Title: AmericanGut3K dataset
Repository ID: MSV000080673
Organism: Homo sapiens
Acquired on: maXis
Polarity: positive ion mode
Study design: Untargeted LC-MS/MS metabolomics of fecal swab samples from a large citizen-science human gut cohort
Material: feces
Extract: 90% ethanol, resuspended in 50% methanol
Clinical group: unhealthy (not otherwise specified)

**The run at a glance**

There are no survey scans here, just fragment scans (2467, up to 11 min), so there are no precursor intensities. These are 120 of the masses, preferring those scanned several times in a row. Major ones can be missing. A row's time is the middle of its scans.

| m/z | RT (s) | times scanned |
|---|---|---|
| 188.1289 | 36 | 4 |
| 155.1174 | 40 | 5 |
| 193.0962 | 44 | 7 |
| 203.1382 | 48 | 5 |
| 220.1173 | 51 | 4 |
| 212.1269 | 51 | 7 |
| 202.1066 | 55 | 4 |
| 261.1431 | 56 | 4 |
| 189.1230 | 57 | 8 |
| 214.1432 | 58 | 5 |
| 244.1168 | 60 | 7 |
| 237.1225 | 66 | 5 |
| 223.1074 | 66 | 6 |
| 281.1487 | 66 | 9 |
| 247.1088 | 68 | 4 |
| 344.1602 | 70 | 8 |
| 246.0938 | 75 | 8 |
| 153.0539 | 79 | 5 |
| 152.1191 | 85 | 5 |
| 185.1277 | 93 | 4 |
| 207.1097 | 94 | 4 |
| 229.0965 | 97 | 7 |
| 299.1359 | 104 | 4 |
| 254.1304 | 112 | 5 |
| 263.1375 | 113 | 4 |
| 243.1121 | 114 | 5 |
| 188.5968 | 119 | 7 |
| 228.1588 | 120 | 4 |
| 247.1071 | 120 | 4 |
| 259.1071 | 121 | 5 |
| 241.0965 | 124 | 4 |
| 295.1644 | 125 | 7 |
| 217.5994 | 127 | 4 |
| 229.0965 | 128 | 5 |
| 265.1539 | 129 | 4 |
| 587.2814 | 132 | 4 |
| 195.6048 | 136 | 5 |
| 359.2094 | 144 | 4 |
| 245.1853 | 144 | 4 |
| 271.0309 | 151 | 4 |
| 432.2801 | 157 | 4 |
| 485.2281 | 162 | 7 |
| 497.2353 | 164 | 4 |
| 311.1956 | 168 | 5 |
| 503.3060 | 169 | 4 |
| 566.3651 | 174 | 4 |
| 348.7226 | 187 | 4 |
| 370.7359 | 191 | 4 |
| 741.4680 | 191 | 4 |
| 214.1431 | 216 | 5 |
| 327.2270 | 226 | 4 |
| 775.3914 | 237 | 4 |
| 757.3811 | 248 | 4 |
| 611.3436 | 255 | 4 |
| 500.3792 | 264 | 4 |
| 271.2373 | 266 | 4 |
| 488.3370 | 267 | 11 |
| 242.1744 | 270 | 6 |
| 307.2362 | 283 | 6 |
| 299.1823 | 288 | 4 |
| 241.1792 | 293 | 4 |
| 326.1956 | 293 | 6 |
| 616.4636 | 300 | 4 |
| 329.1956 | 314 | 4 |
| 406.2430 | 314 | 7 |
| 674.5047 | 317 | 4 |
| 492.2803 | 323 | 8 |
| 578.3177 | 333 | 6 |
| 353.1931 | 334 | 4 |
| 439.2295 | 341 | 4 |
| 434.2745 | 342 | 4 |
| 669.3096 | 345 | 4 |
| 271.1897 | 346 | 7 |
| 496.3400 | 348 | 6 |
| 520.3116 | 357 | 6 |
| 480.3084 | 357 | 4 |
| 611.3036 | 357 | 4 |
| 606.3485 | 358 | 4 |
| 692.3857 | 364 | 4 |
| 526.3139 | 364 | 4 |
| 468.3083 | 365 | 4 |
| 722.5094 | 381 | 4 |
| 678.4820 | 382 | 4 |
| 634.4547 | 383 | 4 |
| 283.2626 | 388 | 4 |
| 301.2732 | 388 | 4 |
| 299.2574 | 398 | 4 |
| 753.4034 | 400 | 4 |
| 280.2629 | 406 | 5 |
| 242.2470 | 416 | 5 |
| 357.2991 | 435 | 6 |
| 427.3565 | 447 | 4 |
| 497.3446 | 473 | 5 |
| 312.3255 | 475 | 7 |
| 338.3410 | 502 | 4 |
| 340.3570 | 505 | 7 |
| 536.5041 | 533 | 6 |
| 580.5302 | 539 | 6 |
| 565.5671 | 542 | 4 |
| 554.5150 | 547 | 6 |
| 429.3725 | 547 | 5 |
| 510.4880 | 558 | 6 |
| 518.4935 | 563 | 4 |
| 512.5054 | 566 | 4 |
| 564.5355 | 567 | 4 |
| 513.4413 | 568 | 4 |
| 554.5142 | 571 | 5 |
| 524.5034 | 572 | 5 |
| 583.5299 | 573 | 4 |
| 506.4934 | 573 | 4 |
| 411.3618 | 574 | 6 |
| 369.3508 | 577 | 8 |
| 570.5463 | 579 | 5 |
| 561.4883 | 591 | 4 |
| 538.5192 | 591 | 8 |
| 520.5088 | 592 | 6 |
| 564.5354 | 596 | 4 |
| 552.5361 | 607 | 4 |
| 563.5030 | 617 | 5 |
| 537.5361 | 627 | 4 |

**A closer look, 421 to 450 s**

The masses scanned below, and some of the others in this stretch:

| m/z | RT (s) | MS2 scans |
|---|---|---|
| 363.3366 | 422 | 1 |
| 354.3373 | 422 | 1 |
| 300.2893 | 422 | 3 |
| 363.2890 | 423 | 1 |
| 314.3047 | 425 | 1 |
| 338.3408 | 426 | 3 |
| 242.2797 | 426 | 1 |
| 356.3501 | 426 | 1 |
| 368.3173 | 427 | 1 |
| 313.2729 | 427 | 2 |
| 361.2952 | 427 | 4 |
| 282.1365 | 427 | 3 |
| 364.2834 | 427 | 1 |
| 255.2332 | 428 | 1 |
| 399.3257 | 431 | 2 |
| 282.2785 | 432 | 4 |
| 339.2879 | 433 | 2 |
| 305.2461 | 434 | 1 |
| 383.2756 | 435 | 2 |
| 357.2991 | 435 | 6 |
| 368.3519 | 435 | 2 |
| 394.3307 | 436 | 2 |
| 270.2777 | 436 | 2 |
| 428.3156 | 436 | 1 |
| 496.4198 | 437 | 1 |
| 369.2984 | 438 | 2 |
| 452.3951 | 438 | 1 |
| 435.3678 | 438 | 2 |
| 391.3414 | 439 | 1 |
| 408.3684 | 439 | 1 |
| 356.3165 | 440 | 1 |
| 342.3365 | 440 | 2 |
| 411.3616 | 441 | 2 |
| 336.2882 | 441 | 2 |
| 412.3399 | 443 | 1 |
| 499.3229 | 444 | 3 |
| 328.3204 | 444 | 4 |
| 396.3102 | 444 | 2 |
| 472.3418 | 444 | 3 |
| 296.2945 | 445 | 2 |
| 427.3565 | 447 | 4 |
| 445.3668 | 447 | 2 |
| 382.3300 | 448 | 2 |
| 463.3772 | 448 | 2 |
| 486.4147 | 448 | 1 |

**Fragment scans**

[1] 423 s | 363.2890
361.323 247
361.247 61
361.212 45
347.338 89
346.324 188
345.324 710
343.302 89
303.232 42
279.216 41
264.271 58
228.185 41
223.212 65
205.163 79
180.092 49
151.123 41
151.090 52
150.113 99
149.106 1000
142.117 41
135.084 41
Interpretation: Best ion formula, uncertain: C23H39O3+. This scan alone may not settle the call. Some main peaks are unassigned, so the spectrum may be mixed.

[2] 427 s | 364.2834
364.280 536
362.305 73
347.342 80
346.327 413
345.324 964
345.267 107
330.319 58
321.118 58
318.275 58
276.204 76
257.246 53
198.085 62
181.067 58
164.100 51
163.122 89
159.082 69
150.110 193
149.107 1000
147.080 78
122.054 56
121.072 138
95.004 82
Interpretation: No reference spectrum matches. No formula scored well. Low-mass fragments fit 163.122 C10H15N2+, 149.107 C9H13N2+.

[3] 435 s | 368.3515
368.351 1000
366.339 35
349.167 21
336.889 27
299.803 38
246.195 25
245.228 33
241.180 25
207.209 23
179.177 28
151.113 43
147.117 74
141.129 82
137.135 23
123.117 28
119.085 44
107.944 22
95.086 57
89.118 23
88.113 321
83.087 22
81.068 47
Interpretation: Best ion formula, uncertain: C23H46NO2+.

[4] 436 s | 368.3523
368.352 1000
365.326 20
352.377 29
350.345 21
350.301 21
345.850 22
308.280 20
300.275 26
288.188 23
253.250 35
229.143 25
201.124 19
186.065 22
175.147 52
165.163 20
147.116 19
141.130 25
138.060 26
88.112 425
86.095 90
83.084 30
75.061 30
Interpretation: Ion formula C23H46NO2+; adduct and structure open. Confidence 0.98.
Fragment ions:
86.095 = C5H12N+
88.112 = C5H14N+
147.116 = C11H15+
165.163 = C12H21+
175.147 = C13H19+
368.352 = C23H46NO2+ (precursor)

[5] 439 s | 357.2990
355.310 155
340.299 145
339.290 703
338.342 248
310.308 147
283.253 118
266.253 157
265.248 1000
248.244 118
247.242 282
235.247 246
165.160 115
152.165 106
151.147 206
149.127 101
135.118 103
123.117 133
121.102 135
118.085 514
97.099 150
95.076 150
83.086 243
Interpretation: Ion formula C21H41O4+; adduct and structure open. Some main peaks are unassigned, so the spectrum may be mixed.

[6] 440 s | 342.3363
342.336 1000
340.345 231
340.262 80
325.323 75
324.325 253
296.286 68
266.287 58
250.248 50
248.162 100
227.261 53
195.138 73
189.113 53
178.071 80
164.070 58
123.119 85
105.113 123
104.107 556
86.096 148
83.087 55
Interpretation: Ion formula C21H44NO2+; adduct and structure open.

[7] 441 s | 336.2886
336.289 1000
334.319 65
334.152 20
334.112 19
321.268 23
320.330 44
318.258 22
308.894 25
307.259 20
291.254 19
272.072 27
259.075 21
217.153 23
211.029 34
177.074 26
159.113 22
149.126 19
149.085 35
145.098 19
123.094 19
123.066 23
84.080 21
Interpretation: Best ion formula, uncertain: C21H38NO2+. This scan alone may not settle the call.

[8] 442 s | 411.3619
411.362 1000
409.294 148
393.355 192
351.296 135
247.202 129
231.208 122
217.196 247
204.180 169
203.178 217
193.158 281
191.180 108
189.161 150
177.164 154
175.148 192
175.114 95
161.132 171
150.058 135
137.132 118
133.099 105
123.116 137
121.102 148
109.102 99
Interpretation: Ion formula C29H47O+; adduct and structure open.

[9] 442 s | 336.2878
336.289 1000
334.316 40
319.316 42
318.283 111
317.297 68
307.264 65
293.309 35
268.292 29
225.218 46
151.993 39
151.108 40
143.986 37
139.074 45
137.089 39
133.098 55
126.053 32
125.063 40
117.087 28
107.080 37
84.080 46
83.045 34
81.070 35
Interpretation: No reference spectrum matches. No formula scored well. Low-mass fragments fit 84.080 C5H10N+, 81.070 C6H9+.

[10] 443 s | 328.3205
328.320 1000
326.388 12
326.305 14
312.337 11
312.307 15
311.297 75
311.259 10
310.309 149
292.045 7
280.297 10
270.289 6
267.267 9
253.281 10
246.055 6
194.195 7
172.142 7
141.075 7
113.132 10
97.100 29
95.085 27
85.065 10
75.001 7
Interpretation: Ion C20H42NO2+, likely [M+H]+ of C20H41NO2; structure open. Confidence 0.95.
Ranked candidates for C20H41NO2 [M+H]+:
NAE 18:0, CCCCCCCCCCCCCCCCCC(=O)NCCO: 0.26
none of these: 0.74
Fragment ions:
85.065 = C5H9O+
95.085 = C7H11+
97.100 = C7H13+
113.132 = C8H17+
267.267 = C18H35O+
310.309 = C20H40NO+
328.320 = C20H42NO2+ (precursor)

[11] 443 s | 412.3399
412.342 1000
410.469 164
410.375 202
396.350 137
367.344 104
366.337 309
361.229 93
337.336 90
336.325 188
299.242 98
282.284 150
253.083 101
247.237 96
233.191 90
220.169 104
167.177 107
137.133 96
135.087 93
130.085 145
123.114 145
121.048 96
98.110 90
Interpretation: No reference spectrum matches. No formula scored well. Low-mass fragments fit 137.133 C10H17+.

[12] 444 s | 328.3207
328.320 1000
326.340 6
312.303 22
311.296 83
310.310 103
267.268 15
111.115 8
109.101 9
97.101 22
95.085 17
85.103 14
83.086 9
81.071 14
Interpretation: Tentatively NAE 18:0, CCCCCCCCCCCCCCCCCC(=O)NCCO or a related isomer (C20H41NO2, [M+H]+). Confidence 0.58. Class: Organonitrogen compounds.
Fragment ions:
81.071 = C6H9+
83.086 = C6H11+
95.085 = C7H11+
97.101 = C7H13+
109.101 = C8H13+
267.268 = C18H35O+
310.310 = C20H40NO+
328.320 = C20H42NO2+ (precursor)

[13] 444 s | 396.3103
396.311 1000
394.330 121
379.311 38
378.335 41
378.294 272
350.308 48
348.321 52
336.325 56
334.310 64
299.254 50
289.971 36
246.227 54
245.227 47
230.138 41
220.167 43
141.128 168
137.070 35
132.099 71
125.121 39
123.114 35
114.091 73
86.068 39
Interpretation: Best ion formula, uncertain: C23H42NO4+.

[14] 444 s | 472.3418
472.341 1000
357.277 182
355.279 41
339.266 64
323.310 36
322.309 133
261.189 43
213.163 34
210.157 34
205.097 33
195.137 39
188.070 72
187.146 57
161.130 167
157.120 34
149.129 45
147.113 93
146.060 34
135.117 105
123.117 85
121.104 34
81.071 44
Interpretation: Best ion formula, uncertain: C29H46NO4+.

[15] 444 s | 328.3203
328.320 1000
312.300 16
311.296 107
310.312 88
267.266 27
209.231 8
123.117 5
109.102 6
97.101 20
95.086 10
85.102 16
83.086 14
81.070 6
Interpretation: Ion formula C20H42NO2+; adduct and structure open.

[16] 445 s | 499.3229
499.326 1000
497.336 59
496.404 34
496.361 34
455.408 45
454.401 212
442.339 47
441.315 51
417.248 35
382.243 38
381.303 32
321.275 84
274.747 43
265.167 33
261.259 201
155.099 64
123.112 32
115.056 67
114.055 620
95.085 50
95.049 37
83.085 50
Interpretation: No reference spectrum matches. No formula scored well. Low-mass fragments fit 114.055 C5H8NO2+, 95.085 C7H11+, 95.049 C6H7O+, 83.085 C6H11+.

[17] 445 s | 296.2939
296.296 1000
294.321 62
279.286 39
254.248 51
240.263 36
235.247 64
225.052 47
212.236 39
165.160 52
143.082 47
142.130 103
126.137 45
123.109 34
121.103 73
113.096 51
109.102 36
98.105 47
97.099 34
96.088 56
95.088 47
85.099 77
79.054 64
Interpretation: Best ion formula, uncertain: C19H38NO+. This scan alone may not settle the call.

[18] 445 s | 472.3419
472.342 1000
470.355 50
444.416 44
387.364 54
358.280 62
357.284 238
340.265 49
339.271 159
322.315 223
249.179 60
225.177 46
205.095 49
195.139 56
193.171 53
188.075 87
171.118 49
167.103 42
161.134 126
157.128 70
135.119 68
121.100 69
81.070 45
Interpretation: Best ion formula, uncertain: C29H46NO4+.

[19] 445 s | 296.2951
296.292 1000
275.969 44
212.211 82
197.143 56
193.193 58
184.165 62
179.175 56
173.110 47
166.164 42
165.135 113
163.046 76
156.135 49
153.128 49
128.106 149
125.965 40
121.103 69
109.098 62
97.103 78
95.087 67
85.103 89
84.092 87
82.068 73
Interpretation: Best ion formula, uncertain: C19H38NO+.

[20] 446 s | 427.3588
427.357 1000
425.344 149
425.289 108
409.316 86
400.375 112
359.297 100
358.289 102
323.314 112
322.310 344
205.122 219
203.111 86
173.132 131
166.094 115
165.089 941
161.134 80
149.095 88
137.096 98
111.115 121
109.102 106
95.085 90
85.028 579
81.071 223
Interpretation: Ion formula C29H47O2+; adduct and structure open. This scan alone may not settle the call.

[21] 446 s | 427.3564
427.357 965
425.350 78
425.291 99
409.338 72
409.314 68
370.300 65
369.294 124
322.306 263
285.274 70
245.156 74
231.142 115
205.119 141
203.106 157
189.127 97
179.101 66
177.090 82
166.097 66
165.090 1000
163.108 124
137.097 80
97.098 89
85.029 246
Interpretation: Ion C29H47O2+, likely [M+H]+ of C29H46O2; structure open. Confidence 0.81. Class: Prenol lipids.
Ranked candidates for C29H46O2 [M+H]+:
CC(C)=CCCC(C)=CCCC(C)CCCC1(C)CCc2c(C)c(O)c(C)c(C)c2O1: 0.38
Cc1c(C)c2c(c(C)c1O)CCC(C)(CCCC(C)CC=CC(C)C=CCC(C)C)O2: 0.08
CC(C)=CCCC(C)CCCC(C)=CCCC1(C)CCc2c(C)c(O)c(C)c(C)c2O1 (in silico): 0.03
none of these: 0.51
Fragment ions:
85.029 = C4H5O2+
165.090 = C10H13O2+
177.090 = C11H13O2+
189.127 = C13H17O+
203.106 = C13H15O2+

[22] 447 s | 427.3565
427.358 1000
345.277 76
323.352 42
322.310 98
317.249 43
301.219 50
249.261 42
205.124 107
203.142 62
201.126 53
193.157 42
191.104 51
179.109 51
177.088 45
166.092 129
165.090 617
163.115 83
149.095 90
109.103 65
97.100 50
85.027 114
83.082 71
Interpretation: Ion C29H47O2+, likely [M+H]+ of C29H46O2; structure open. Confidence 0.86. Class: Prenol lipids.
Ranked candidates for C29H46O2 [M+H]+:
CC(C)=CCCC(C)=CCCC(C)CCCC1(C)CCc2c(C)c(O)c(C)c(C)c2O1: 0.38
Cc1c(C)c2c(c(C)c1O)CCC(C)(CCCC(C)CC=CC(C)C=CCC(C)C)O2: 0.14
C=CC(C(C)CCC=C(C)CCCC(C)C)C1(C)CCc2c(C)c(O)c(C)c(C)c2O1: 0.08
none of these: 0.40
Fragment ions:
149.095 = C10H13O+
165.090 = C10H13O2+
193.157 = C13H21O+
201.126 = C14H17O+
203.142 = C14H19O+
345.277 = C23H37O2+
427.358 = C29H47O2+ (precursor)

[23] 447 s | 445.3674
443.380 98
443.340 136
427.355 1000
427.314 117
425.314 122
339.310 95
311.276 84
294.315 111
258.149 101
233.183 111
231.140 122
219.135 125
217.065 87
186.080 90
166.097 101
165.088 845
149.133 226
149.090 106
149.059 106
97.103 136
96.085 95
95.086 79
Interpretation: Ion formula C29H49O3+; adduct and structure open. Some main peaks are unassigned, so the spectrum may be mixed.

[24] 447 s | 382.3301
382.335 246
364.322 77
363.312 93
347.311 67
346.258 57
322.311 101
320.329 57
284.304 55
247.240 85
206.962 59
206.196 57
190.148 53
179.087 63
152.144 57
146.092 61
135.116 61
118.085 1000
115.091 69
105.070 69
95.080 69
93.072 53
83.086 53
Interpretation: A weak lead: FA 18:1 amide of valine, C23H43NO3, [M+H]+. Confidence 0.58.
Fragment ions:
83.086 = C6H11+
105.070 = C8H9+
118.085 = C5H12NO2+
135.116 = C10H15+
320.329 = C22H42N+
322.311 = C21H40NO+
364.322 = C23H42NO2+

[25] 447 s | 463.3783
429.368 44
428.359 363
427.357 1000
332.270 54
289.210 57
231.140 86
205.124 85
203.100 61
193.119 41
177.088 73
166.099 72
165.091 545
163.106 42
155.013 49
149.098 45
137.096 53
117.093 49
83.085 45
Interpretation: Ion formula C29H51O4+; adduct and structure open. This scan alone may not settle the call. Confidence 0.95.
Fragment ions:
83.085 = C6H11+
137.096 = C9H13O+
165.091 = C10H13O2+
427.357 = C29H47O2+

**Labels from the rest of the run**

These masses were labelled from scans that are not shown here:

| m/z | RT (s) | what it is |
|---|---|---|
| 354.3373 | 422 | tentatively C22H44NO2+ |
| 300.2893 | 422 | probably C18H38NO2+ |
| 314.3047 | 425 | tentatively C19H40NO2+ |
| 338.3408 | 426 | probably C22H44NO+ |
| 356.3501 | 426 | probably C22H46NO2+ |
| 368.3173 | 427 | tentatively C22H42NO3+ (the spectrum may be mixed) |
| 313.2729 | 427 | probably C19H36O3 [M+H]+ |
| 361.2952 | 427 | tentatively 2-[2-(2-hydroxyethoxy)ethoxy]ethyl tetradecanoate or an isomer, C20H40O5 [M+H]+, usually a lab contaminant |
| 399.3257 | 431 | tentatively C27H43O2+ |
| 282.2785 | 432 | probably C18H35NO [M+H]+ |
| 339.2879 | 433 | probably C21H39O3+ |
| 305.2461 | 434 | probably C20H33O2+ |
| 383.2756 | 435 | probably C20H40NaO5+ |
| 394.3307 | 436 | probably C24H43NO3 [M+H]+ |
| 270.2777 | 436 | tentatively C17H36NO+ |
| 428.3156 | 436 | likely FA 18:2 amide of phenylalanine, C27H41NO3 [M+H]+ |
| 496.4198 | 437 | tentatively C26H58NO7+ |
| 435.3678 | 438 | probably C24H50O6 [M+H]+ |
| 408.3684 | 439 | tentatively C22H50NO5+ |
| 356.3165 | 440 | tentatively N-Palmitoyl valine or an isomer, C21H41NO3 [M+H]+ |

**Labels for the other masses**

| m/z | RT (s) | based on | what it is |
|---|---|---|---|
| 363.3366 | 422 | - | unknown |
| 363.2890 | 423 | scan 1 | tentatively C23H39O3+ (the spectrum may be mixed) |
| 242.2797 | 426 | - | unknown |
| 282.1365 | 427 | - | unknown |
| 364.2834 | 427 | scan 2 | unknown |
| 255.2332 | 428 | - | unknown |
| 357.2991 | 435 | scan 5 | probably C21H41O4+ (the spectrum may be mixed) |
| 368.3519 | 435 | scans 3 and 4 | tentatively C23H46NO2+ |
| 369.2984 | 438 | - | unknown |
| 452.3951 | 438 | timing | probably [M+NH4]+ of the molecule that gives 435.3678 (C24H50O6) |
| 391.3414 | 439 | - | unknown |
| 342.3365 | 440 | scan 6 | probably C21H44NO2+ |
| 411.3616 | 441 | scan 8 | probably C29H47O+ |
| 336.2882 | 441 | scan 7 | tentatively C21H38NO2+ |
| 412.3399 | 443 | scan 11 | unknown |
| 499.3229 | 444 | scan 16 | unknown |
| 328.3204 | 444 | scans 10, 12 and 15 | tentatively NAE 18:0 or an isomer, C20H41NO2 [M+H]+ |
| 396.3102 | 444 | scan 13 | tentatively C23H42NO4+ |
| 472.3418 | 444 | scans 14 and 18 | tentatively C29H46NO4+ |
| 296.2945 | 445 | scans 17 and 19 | tentatively C19H38NO+ |
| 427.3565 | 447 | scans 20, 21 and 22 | probably C29H46O2 [M+H]+ |
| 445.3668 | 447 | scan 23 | probably C29H49O3+ (the spectrum may be mixed) |
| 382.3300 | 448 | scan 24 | tentatively FA 18:1 amide of valine, C23H43NO3 [M+H]+ |
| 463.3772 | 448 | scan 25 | probably C29H51O4+ |
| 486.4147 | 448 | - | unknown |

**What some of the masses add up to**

- At 438 s, 2 masses probably come from one molecule, C24H50O6: 435.3678 [M+H]+ and 452.3951 [M+NH4]+.